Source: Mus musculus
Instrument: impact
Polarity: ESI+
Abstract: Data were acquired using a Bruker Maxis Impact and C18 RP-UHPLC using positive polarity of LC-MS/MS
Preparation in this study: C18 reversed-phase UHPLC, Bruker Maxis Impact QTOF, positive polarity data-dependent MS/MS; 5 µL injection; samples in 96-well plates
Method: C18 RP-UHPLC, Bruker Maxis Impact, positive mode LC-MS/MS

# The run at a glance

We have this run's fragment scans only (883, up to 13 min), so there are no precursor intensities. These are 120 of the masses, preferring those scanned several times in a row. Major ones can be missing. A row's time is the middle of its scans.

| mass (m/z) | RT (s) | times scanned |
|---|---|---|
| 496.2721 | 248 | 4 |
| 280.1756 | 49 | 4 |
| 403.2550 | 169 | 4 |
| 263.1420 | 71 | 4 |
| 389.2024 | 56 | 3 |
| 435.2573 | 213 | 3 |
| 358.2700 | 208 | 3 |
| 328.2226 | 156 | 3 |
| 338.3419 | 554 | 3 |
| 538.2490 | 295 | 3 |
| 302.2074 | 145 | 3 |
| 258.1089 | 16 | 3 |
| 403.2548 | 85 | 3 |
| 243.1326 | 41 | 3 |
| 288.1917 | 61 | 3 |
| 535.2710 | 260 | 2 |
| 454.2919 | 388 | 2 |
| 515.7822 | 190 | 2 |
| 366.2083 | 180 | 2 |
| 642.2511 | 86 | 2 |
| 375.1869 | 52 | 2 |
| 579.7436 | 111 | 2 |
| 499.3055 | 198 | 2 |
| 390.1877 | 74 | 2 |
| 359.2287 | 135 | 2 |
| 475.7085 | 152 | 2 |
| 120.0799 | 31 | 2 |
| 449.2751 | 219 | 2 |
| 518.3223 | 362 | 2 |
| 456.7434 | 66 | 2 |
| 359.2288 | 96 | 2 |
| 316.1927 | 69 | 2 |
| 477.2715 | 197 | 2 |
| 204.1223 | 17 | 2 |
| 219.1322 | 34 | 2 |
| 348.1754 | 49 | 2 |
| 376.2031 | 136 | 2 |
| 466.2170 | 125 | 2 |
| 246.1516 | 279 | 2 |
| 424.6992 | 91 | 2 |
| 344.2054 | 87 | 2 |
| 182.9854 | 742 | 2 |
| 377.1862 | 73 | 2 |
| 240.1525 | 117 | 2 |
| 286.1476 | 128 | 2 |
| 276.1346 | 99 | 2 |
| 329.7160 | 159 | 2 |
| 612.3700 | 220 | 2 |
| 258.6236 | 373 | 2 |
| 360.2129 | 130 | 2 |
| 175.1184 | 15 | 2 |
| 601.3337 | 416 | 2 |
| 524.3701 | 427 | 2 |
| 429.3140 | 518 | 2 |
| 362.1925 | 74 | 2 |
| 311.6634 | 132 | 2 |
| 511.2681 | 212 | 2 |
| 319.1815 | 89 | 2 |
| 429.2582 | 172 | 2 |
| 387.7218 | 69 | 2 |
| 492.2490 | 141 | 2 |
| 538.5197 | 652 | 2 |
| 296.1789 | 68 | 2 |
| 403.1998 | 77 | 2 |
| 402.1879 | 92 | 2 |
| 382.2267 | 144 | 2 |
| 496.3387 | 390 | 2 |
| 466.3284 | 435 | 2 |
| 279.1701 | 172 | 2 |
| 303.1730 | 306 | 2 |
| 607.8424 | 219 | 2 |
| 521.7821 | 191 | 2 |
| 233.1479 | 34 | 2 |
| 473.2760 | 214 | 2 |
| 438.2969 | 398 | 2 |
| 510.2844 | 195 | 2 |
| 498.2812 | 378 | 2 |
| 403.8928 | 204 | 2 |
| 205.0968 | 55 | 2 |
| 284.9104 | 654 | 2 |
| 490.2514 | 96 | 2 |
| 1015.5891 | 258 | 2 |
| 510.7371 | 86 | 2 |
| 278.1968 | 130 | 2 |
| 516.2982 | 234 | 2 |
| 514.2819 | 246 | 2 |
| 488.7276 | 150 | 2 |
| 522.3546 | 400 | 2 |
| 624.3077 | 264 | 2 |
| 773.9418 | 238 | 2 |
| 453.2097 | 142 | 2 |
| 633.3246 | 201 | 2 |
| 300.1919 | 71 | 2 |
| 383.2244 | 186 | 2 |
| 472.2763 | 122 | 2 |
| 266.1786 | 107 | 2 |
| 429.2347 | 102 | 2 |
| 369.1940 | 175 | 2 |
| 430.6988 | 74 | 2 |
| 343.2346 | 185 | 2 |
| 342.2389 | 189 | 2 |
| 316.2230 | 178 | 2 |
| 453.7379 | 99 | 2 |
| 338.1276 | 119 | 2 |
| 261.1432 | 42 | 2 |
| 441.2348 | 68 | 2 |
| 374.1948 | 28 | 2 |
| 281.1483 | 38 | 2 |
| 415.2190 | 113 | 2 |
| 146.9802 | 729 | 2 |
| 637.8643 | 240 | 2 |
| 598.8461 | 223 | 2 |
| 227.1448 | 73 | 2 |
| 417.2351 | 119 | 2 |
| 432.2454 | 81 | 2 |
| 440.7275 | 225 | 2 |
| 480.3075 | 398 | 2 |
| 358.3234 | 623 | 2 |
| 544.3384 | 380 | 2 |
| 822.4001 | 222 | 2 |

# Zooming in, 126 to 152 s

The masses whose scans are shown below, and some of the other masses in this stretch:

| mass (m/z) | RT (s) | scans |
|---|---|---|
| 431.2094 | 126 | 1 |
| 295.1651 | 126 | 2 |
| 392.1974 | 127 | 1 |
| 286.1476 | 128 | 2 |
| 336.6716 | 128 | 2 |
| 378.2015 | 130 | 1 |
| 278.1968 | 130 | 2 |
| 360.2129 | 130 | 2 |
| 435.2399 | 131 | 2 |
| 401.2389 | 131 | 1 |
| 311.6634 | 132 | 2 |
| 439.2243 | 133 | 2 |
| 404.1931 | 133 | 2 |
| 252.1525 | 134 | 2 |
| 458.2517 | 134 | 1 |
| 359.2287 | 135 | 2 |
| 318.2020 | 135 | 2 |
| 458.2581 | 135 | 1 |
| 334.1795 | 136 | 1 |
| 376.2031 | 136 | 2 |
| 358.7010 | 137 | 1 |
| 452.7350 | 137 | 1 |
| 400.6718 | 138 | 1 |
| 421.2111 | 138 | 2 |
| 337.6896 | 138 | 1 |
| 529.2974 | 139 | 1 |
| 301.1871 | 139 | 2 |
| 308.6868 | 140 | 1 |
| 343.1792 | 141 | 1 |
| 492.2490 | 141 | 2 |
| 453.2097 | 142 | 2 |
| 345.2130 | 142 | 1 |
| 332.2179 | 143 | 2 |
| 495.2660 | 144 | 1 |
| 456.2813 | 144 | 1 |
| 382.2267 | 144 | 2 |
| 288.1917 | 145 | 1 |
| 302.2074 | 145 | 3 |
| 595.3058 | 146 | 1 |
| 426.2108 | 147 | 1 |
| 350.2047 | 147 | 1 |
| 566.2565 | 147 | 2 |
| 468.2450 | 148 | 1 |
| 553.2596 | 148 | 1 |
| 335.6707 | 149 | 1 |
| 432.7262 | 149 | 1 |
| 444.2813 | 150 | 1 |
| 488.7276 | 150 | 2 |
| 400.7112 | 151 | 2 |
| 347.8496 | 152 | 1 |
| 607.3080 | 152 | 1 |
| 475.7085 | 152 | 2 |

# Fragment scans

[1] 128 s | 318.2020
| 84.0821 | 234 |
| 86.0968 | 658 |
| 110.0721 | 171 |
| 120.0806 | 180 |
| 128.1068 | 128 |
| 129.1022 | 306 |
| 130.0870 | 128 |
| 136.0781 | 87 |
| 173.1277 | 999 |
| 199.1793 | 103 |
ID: Ion C14H28N3O5+, likely [M+H]+ of C14H27N3O5; structure open. (p = 0.94). Likely class: Carboxylic acids and derivatives.
Chance of each structure for C14H27N3O5 [M+H]+:
  Ser-Leu-Val, CC(C)CC(NC(=O)C(N)CO)C(=O)NC(C(=O)O)C(C)C 6%
  Ser-Ile-Val, CCC(C)C(NC(=O)C(N)CO)C(=O)NC(C(=O)O)C(C)C 4%
  Leu-Ser-Val, CC(C)CC(N)C(=O)NC(CO)C(=O)NC(C(=O)O)C(C)C 3%
  something else 87%
Assigned peaks:
  86.0968 C5H12N+
  128.1068 C7H14NO+
  130.0870 C6H12NO2+
  173.1277 C8H17N2O2+
  199.1793 C11H23N2O+

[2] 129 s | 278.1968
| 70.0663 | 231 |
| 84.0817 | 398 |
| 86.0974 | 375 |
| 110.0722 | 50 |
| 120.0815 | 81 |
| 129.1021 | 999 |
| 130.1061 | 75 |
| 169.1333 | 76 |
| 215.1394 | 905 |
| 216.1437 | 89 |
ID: No formula scored well. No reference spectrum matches.

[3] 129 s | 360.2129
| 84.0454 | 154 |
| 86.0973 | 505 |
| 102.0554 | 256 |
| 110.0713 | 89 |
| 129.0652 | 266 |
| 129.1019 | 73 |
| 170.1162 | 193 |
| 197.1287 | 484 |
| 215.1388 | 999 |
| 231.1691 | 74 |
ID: Ion C16H30N3O6+, likely [M+H]+ of C16H29N3O6; structure open. (p = 0.99).
Chance of each structure for C16H29N3O6 [M+H]+:
  Glu-Ile-Val, CCC(C)C(NC(=O)C(N)CCC(=O)O)C(=O)NC(C(=O)O)C(C)C 12%
  Glu-Leu-Val, CC(C)CC(NC(=O)C(N)CCC(=O)O)C(=O)NC(C(=O)O)C(C)C 8%
  something else 80%
Assigned peaks:
  86.0973 C5H12N+
  102.0554 C4H8NO2+
  110.0713 C5H8N3+
  129.0652 C5H9N2O2+
  197.1287 C10H17N2O2+
  215.1388 C10H19N2O3+
  231.1691 C11H23N2O3+

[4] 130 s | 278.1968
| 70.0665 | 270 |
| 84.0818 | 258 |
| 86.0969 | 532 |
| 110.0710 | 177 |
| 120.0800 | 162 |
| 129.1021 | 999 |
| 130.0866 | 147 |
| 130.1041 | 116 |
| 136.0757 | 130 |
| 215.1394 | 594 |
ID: Fragments with one fitting formula: 130.0866 C6H12NO2+, 110.0710 C5H8N3+, 86.0969 C5H12N+. No formula scored well. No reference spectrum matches.

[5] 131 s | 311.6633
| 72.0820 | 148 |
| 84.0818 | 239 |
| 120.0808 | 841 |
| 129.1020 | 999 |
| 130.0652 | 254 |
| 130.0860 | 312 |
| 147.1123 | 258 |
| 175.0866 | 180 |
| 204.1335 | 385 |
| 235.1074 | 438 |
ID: No formula scored well. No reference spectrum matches.

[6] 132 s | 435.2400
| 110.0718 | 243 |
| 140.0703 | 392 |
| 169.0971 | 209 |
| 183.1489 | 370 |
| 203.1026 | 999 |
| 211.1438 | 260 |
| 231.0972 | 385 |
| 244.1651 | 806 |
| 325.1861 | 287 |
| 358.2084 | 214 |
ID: Probably not a sample metabolite as such: magnesium adduct ion, MgC15H38N3O8Na+. (p = 0.59)

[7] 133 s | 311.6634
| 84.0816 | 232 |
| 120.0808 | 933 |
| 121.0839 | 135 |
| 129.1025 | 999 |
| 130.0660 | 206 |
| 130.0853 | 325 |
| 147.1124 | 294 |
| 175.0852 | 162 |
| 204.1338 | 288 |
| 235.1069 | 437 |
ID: No formula scored well. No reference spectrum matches.

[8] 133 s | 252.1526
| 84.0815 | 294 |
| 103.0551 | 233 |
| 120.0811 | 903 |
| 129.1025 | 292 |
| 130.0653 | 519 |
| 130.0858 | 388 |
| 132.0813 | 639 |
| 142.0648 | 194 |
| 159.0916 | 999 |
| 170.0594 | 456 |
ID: Fragments with one fitting formula: 132.0813 C9H10N+, 84.0815 C5H10N+. Formula candidates: C13H22N3S+ 0.31. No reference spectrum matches.

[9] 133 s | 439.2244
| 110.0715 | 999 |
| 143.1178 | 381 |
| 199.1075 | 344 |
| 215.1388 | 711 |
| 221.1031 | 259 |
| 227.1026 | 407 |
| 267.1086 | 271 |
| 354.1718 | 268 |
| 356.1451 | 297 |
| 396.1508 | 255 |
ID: Fragments with one fitting formula: 143.1178 C7H15N2O+. No formula scored well. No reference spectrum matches.

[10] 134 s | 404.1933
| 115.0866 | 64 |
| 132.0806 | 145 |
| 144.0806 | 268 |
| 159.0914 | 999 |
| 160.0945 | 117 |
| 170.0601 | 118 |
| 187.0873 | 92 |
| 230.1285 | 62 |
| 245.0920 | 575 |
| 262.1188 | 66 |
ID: Ion C19H26N5O5+, likely [M+H]+ of C19H25N5O5; structure open. (p = 0.99). Likely class: Polypeptides.
Chance of each structure for C19H25N5O5 [M+H]+:
  CC(N)C(=O)NC(C)C(=O)NC(Cc1c[nH]c2ccccc12)C(=O)NCC(=O)O (in silico) 22%
  something else 78%
Assigned peaks:
  115.0866 C5H11N2O+
  132.0806 C9H10N+
  144.0806 C10H10N+
  159.0914 C10H11N2+
  170.0601 C11H8NO+
  187.0873 C11H11N2O+
  230.1285 C13H16N3O+
  245.0920 C13H13N2O3+
  262.1188 C13H16N3O3+

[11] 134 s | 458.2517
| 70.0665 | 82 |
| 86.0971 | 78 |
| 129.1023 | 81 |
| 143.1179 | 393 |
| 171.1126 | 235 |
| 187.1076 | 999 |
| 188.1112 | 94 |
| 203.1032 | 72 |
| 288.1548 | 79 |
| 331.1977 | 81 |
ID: Fragments with one fitting formula: 143.1179 C7H15N2O+, 86.0971 C5H12N+. No formula scored well. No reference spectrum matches.

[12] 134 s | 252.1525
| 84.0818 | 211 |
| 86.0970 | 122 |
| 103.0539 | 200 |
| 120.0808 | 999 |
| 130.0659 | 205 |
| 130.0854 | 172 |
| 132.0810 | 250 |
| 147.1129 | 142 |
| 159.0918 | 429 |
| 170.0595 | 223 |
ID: Fragments with one fitting formula: 132.0810 C9H10N+, 103.0539 C8H7+, 86.0970 C5H12N+. Formula candidates: C13H22N3S+ 0.17. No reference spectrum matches.

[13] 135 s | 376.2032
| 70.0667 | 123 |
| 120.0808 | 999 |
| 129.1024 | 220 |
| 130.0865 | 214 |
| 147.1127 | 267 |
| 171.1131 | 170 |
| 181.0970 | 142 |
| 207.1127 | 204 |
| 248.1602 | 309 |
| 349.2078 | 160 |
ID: Fragments with one fitting formula: 147.1127 C6H15N2O2+, 130.0865 C6H12NO2+. No formula scored well. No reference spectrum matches.

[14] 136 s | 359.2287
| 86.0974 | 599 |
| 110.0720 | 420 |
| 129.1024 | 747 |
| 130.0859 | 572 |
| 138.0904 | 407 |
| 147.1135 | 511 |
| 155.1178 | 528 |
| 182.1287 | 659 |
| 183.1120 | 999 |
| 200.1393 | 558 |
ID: Ion C16H31N4O5+, likely [M+H]+ of C16H30N4O5; structure open. (p = 0.81).
Chance of each structure for C16H30N4O5 [M+H]+:
  Gln-Val-Leu, CC(C)CC(NC(=O)C(NC(=O)C(N)CCC(N)=O)C(C)C)C(=O)O 27%
  Gln-Val-Ile, CCC(C)C(NC(=O)C(NC(=O)C(N)CCC(N)=O)C(C)C)C(=O)O 8%
  something else 65%
Assigned peaks:
  110.0720 C5H8N3+
  130.0859 C6H12NO2+
  138.0904 C8H12NO+
  147.1135 C6H15N2O2+
  155.1178 C8H15N2O+
  182.1287 C9H16N3O+
  183.1120 C9H15N2O2+
  200.1393 C9H18N3O2+

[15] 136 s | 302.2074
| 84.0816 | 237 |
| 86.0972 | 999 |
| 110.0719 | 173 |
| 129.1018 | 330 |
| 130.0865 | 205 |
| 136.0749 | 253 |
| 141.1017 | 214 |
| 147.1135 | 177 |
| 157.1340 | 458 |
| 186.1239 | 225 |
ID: Ion C14H28N3O4+, likely [M+H]+ of C14H27N3O4; structure open. A better scan would help confirm this. (p = 0.86).
Chance of each structure for C14H27N3O4 [M+H]+:
  Ala-Leu-Val, CC(C)CC(NC(=O)C(C)N)C(=O)NC(C(=O)O)C(C)C 10%
  Ala-Ile-Val, CCC(C)C(NC(=O)C(C)N)C(=O)NC(C(=O)O)C(C)C 9%
  something else 81%
Assigned peaks:
  84.0816 C5H10N+
  86.0972 C5H12N+
  110.0719 C5H8N3+
  130.0865 C6H12NO2+
  136.0749 C8H10NO+
  141.1017 C7H13N2O+
  147.1135 C6H15N2O2+
  157.1340 C8H17N2O+
  186.1239 C8H16N3O2+

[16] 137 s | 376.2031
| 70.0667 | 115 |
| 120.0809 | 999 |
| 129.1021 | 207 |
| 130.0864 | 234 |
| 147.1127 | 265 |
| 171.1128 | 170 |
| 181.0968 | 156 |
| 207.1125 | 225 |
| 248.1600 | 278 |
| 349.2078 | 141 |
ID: Fragments with one fitting formula: 171.1128 C8H15N2O2+, 147.1127 C6H15N2O2+, 130.0864 C6H12NO2+. No formula scored well. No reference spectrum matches.

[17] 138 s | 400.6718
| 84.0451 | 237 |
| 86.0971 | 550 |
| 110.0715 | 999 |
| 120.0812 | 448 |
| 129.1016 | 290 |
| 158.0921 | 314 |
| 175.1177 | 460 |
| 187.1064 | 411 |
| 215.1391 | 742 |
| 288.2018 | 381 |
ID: Fragments with one fitting formula: 158.0921 C6H12N3O2+, 86.0971 C5H12N+. No formula scored well. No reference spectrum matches.

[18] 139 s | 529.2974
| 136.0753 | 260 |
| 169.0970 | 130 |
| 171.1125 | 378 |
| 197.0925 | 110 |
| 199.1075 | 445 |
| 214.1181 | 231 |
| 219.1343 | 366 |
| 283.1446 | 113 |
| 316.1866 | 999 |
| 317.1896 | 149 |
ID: Fragments with one fitting formula: 169.0970 C8H13N2O2+. Formula candidates: C23H41N6O8+ 0.18. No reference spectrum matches.

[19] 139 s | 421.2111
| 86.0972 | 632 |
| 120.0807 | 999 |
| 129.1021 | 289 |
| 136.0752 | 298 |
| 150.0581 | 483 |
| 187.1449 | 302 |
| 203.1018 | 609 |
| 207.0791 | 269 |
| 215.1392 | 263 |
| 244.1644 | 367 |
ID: Ion C17H33N4O6S+, likely [M+H]+ of C17H32N4O6S; structure open. (p = 0.92). Likely class: Polypeptides. A better scan would help confirm this.
Assigned peaks:
  86.0972 C5H12N+
  136.0752 C8H10NO+
  150.0581 C5H12NO2S+
  187.1449 C9H19N2O2+
  203.1018 C8H15N2O4+
  207.0791 C7H15N2O3S+
  215.1392 C10H19N2O3+
  244.1644 C11H22N3O3+

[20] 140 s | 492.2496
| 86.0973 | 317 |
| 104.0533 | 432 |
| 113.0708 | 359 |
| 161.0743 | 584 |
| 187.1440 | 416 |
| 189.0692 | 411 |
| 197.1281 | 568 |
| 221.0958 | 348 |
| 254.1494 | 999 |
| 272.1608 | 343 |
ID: Fragments with one fitting formula: 113.0708 C5H9N2O+. No formula scored well. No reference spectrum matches.

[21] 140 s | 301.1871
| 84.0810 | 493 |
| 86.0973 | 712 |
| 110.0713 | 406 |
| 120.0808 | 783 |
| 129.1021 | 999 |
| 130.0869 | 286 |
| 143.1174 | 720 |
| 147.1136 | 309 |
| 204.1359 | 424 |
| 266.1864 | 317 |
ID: Fragments with one fitting formula: 130.0869 C6H12NO2+, 84.0810 C5H10N+. No formula scored well. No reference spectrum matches.

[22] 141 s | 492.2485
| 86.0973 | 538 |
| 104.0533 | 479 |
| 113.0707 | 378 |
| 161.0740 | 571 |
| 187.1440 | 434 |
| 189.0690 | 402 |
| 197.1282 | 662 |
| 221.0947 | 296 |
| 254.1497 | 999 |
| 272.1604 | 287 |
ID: Fragments with one fitting formula: 113.0707 C5H9N2O+. No formula scored well. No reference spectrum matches.

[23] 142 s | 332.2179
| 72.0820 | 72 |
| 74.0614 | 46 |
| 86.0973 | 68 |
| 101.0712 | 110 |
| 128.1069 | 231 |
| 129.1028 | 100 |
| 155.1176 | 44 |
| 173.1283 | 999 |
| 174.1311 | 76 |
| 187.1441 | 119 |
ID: Ion C15H30N3O5+, likely [M+H]+ of C15H29N3O5; structure open. (p = 1.00). Likely class: Carboxylic acids and derivatives.
Chance of each structure for C15H29N3O5 [M+H]+:
  Thr-Val-Ile, CCC(C)C(NC(=O)C(NC(=O)C(N)C(C)O)C(C)C)C(=O)O 19%
  Thr-Val-Leu, CC(C)CC(NC(=O)C(NC(=O)C(N)C(C)O)C(C)C)C(=O)O 17%
  something else 64%
Assigned peaks:
  86.0973 C5H12N+
  101.0712 C4H9N2O+
  128.1069 C7H14NO+
  155.1176 C8H15N2O+
  173.1283 C8H17N2O2+
  187.1441 C9H19N2O2+

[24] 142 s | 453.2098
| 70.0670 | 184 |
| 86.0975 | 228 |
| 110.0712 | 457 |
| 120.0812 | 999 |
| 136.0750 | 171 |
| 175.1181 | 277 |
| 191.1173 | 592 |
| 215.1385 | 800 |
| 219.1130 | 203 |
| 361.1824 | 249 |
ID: No formula scored well. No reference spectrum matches.

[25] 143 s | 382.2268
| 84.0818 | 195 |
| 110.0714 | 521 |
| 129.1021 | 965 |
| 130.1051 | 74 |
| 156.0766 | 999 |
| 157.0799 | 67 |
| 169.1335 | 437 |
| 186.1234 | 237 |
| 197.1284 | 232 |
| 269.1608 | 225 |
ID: Fragments with one fitting formula: 169.1335 C9H17N2O+, 156.0766 C6H10N3O2+. No formula scored well. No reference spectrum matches.

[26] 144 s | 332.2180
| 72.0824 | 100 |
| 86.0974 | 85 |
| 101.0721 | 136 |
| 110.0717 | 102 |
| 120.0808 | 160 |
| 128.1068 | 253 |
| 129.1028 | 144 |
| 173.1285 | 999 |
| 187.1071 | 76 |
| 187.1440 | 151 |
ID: Ion C15H30N3O5+, likely [M+H]+ of C15H29N3O5; structure open. (p = 0.99). Likely class: Carboxylic acids and derivatives.
Chance of each structure for C15H29N3O5 [M+H]+:
  Thr-Val-Ile, CCC(C)C(NC(=O)C(NC(=O)C(N)C(C)O)C(C)C)C(=O)O 19%
  Thr-Val-Leu, CC(C)CC(NC(=O)C(NC(=O)C(N)C(C)O)C(C)C)C(=O)O 17%
  something else 64%
Assigned peaks:
  110.0717 C5H8N3+
  128.1068 C7H14NO+
  173.1285 C8H17N2O2+
  187.1071 C8H15N2O3+
  187.1440 C9H19N2O2+

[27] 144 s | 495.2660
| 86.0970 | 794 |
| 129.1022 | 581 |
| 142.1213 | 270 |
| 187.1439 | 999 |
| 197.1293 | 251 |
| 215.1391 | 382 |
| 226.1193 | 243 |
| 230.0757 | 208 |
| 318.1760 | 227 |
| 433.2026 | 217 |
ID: Fragments with one fitting formula: 86.0970 C5H12N+. No formula scored well. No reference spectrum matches.

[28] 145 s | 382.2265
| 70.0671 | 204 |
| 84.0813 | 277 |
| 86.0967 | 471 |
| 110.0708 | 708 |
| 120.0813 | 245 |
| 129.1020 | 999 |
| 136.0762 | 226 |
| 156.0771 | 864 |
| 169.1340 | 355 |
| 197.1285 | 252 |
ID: Fragments with one fitting formula: 169.1340 C9H17N2O+, 136.0762 C8H10NO+, 110.0708 C5H8N3+, 86.0967 C5H12N+, 84.0813 C5H10N+. No formula scored well. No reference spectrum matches.

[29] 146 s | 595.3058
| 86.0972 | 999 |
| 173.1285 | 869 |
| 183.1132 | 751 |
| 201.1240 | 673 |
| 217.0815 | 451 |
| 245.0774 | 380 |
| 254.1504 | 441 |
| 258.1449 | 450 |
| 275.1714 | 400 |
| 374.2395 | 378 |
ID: Fragments with one fitting formula: 173.1285 C8H17N2O2+. No formula scored well. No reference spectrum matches.

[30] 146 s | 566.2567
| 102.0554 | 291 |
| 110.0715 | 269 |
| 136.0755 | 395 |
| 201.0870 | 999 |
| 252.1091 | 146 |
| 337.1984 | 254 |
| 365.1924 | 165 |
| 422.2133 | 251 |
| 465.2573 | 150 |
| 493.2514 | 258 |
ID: Ion formula probably C24H36N7O9+. (p = 0.58).
Assigned peaks:
  102.0554 C4H8NO2+
  110.0715 C5H8N3+
  136.0755 C8H10NO+
  201.0870 C8H13N2O4+
  252.1091 C10H14N5O3+
  337.1984 C15H25N6O3+
  465.2573 C22H35N5O6+•
  493.2514 C23H35N5O7+•

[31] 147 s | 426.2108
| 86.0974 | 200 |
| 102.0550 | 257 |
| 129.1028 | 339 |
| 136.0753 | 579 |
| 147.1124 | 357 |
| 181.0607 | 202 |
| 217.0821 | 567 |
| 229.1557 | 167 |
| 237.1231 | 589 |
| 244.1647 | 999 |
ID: Fragments with one fitting formula: 147.1124 C6H15N2O2+, 102.0550 C4H8NO2+. No formula scored well. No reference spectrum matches.

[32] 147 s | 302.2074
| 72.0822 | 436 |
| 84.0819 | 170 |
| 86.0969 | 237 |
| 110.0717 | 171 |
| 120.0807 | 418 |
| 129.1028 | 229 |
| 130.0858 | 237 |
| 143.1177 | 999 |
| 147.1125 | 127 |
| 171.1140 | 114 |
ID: Ion C14H28N3O4+, likely [M+H]+ of C14H27N3O4; structure open. (p = 0.96).
Chance of each structure for C14H27N3O4 [M+H]+:
  Ala-Val-Leu, CC(C)CC(NC(=O)C(NC(=O)C(C)N)C(C)C)C(=O)O 19%
  Ala-Val-Ile, CCC(C)C(NC(=O)C(NC(=O)C(C)N)C(C)C)C(=O)O 11%
  something else 70%
Assigned peaks:
  86.0969 C5H12N+
  110.0717 C5H8N3+
  130.0858 C6H12NO2+
  143.1177 C7H15N2O+
  147.1125 C6H15N2O2+

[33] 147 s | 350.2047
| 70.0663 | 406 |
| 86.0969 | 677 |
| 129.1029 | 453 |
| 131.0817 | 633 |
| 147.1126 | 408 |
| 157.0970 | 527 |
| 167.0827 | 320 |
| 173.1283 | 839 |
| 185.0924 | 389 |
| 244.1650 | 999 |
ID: Ion formula probably C16H29N3NaO4+. Another ion of the same compound would help confirm this. (p = 0.53).
Assigned peaks:
  86.0969 C5H12N+
  131.0817 C5H11N2O2+
  147.1126 C6H15N2O2+
  157.0970 C7H13N2O2+
  173.1283 C8H17N2O2+
  185.0924 C8H13N2O3+
  244.1650 C11H22N3O3+

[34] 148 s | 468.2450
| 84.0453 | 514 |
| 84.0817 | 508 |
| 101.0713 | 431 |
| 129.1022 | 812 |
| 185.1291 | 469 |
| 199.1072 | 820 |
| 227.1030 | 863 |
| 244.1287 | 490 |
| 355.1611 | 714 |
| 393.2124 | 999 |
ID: Neutral losses: C2H5NO2 to 393.2124. Fragments with one fitting formula: 101.0713 C4H9N2O+. No formula scored well. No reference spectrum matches.

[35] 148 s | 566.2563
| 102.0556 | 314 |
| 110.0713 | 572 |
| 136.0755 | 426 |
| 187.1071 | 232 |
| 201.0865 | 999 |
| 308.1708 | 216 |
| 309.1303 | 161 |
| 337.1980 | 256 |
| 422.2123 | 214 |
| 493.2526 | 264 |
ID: Ion formula probably C24H36N7O9+. (p = 0.58).
Assigned peaks:
  102.0556 C4H8NO2+
  110.0713 C5H8N3+
  136.0755 C8H10NO+
  187.1071 C8H15N2O3+
  201.0865 C8H13N2O4+
  493.2526 C23H35N5O7+•

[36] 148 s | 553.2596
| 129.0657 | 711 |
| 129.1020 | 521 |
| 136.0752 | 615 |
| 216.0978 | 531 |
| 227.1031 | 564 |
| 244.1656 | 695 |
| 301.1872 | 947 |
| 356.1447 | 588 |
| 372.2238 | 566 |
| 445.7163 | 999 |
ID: Fragments with one fitting formula: 129.0657 C5H9N2O2+. No formula scored well. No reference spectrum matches.

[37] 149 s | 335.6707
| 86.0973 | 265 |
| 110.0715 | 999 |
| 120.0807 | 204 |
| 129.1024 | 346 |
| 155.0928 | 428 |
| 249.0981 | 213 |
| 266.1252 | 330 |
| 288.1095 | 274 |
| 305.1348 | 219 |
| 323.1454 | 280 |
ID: No formula scored well. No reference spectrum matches.

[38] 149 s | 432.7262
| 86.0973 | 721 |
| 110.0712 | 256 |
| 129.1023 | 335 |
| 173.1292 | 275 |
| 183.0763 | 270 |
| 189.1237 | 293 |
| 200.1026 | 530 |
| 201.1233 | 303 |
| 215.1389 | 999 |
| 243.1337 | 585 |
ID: Fragments with one fitting formula: 110.0712 C5H8N3+. No formula scored well. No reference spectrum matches.

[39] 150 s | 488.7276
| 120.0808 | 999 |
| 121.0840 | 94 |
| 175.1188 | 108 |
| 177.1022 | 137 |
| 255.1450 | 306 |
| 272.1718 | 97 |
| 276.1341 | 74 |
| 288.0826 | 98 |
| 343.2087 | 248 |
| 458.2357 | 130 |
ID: No formula scored well. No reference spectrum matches.

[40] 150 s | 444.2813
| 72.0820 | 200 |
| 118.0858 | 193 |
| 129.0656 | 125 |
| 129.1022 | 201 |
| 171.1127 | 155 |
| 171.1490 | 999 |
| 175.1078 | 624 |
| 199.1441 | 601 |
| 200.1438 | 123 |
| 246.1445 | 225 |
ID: Ion C20H38N5O6+, likely [M+H]+ of C20H37N5O6; structure open. (p = 0.95). Likely class: Polypeptides.
Chance of each structure for C20H37N5O6 [M+H]+:
  CC(NC(=O)C(NC(=O)C(N)C(C)C)C(C)C)C(=O)NCC(=O)NC(C(=O)O)C(C)C (in silico) 21%
  something else 79%
Assigned peaks:
  118.0858 C5H12NO2+
  129.0656 C5H9N2O2+
  171.1127 C8H15N2O2+
  171.1490 C9H19N2O+
  175.1078 C7H15N2O3+
  199.1441 C10H19N2O2+
  200.1438 C14H18N+
  246.1445 C10H20N3O4+

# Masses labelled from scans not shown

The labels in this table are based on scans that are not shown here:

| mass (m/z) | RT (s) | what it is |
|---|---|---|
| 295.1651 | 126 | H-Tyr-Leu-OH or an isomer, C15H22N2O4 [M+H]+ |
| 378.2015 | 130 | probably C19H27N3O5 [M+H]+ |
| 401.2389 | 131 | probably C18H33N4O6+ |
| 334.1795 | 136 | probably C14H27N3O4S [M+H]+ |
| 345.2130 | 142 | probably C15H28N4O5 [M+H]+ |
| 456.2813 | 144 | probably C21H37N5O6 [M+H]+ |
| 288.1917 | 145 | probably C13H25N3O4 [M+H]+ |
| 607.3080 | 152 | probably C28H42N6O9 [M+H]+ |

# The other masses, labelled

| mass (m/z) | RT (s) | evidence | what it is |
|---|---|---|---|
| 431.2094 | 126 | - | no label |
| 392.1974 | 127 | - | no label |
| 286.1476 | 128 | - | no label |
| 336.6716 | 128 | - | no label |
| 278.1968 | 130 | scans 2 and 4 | no label |
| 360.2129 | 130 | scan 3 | probably C16H29N3O6 [M+H]+ |
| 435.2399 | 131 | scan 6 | probably a magnesium adduct ion |
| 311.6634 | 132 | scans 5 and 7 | no label |
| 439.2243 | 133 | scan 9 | no label |
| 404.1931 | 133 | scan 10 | probably C19H25N5O5 [M+H]+ |
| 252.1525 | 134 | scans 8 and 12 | no label |
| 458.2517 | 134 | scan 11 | no label |
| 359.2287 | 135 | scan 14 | probably C16H30N4O5 [M+H]+ |
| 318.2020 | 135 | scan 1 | probably C14H27N3O5 [M+H]+ |
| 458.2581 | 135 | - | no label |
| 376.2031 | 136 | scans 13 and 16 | no label |
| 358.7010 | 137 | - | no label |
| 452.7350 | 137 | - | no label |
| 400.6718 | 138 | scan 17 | no label |
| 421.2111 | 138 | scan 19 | probably C17H32N4O6S [M+H]+ |
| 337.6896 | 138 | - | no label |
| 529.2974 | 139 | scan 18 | no label |
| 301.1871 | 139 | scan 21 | no label |
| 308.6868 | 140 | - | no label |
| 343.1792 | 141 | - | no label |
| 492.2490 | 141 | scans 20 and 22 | no label |
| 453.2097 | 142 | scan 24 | no label |
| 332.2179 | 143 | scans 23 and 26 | probably C15H29N3O5 [M+H]+ |
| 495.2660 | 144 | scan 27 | no label |
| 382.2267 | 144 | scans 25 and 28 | no label |
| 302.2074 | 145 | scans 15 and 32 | probably C14H27N3O4 [M+H]+ |
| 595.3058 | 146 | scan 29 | no label |
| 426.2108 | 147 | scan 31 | no label |
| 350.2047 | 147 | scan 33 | tentatively C16H29N3NaO4+ |
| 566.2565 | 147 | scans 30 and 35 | tentatively C24H36N7O9+ |
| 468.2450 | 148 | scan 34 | no label |
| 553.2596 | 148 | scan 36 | no label |
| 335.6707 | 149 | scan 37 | no label |
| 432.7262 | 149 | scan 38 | no label |
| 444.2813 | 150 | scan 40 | probably C20H37N5O6 [M+H]+ |
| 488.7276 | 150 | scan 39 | no label |
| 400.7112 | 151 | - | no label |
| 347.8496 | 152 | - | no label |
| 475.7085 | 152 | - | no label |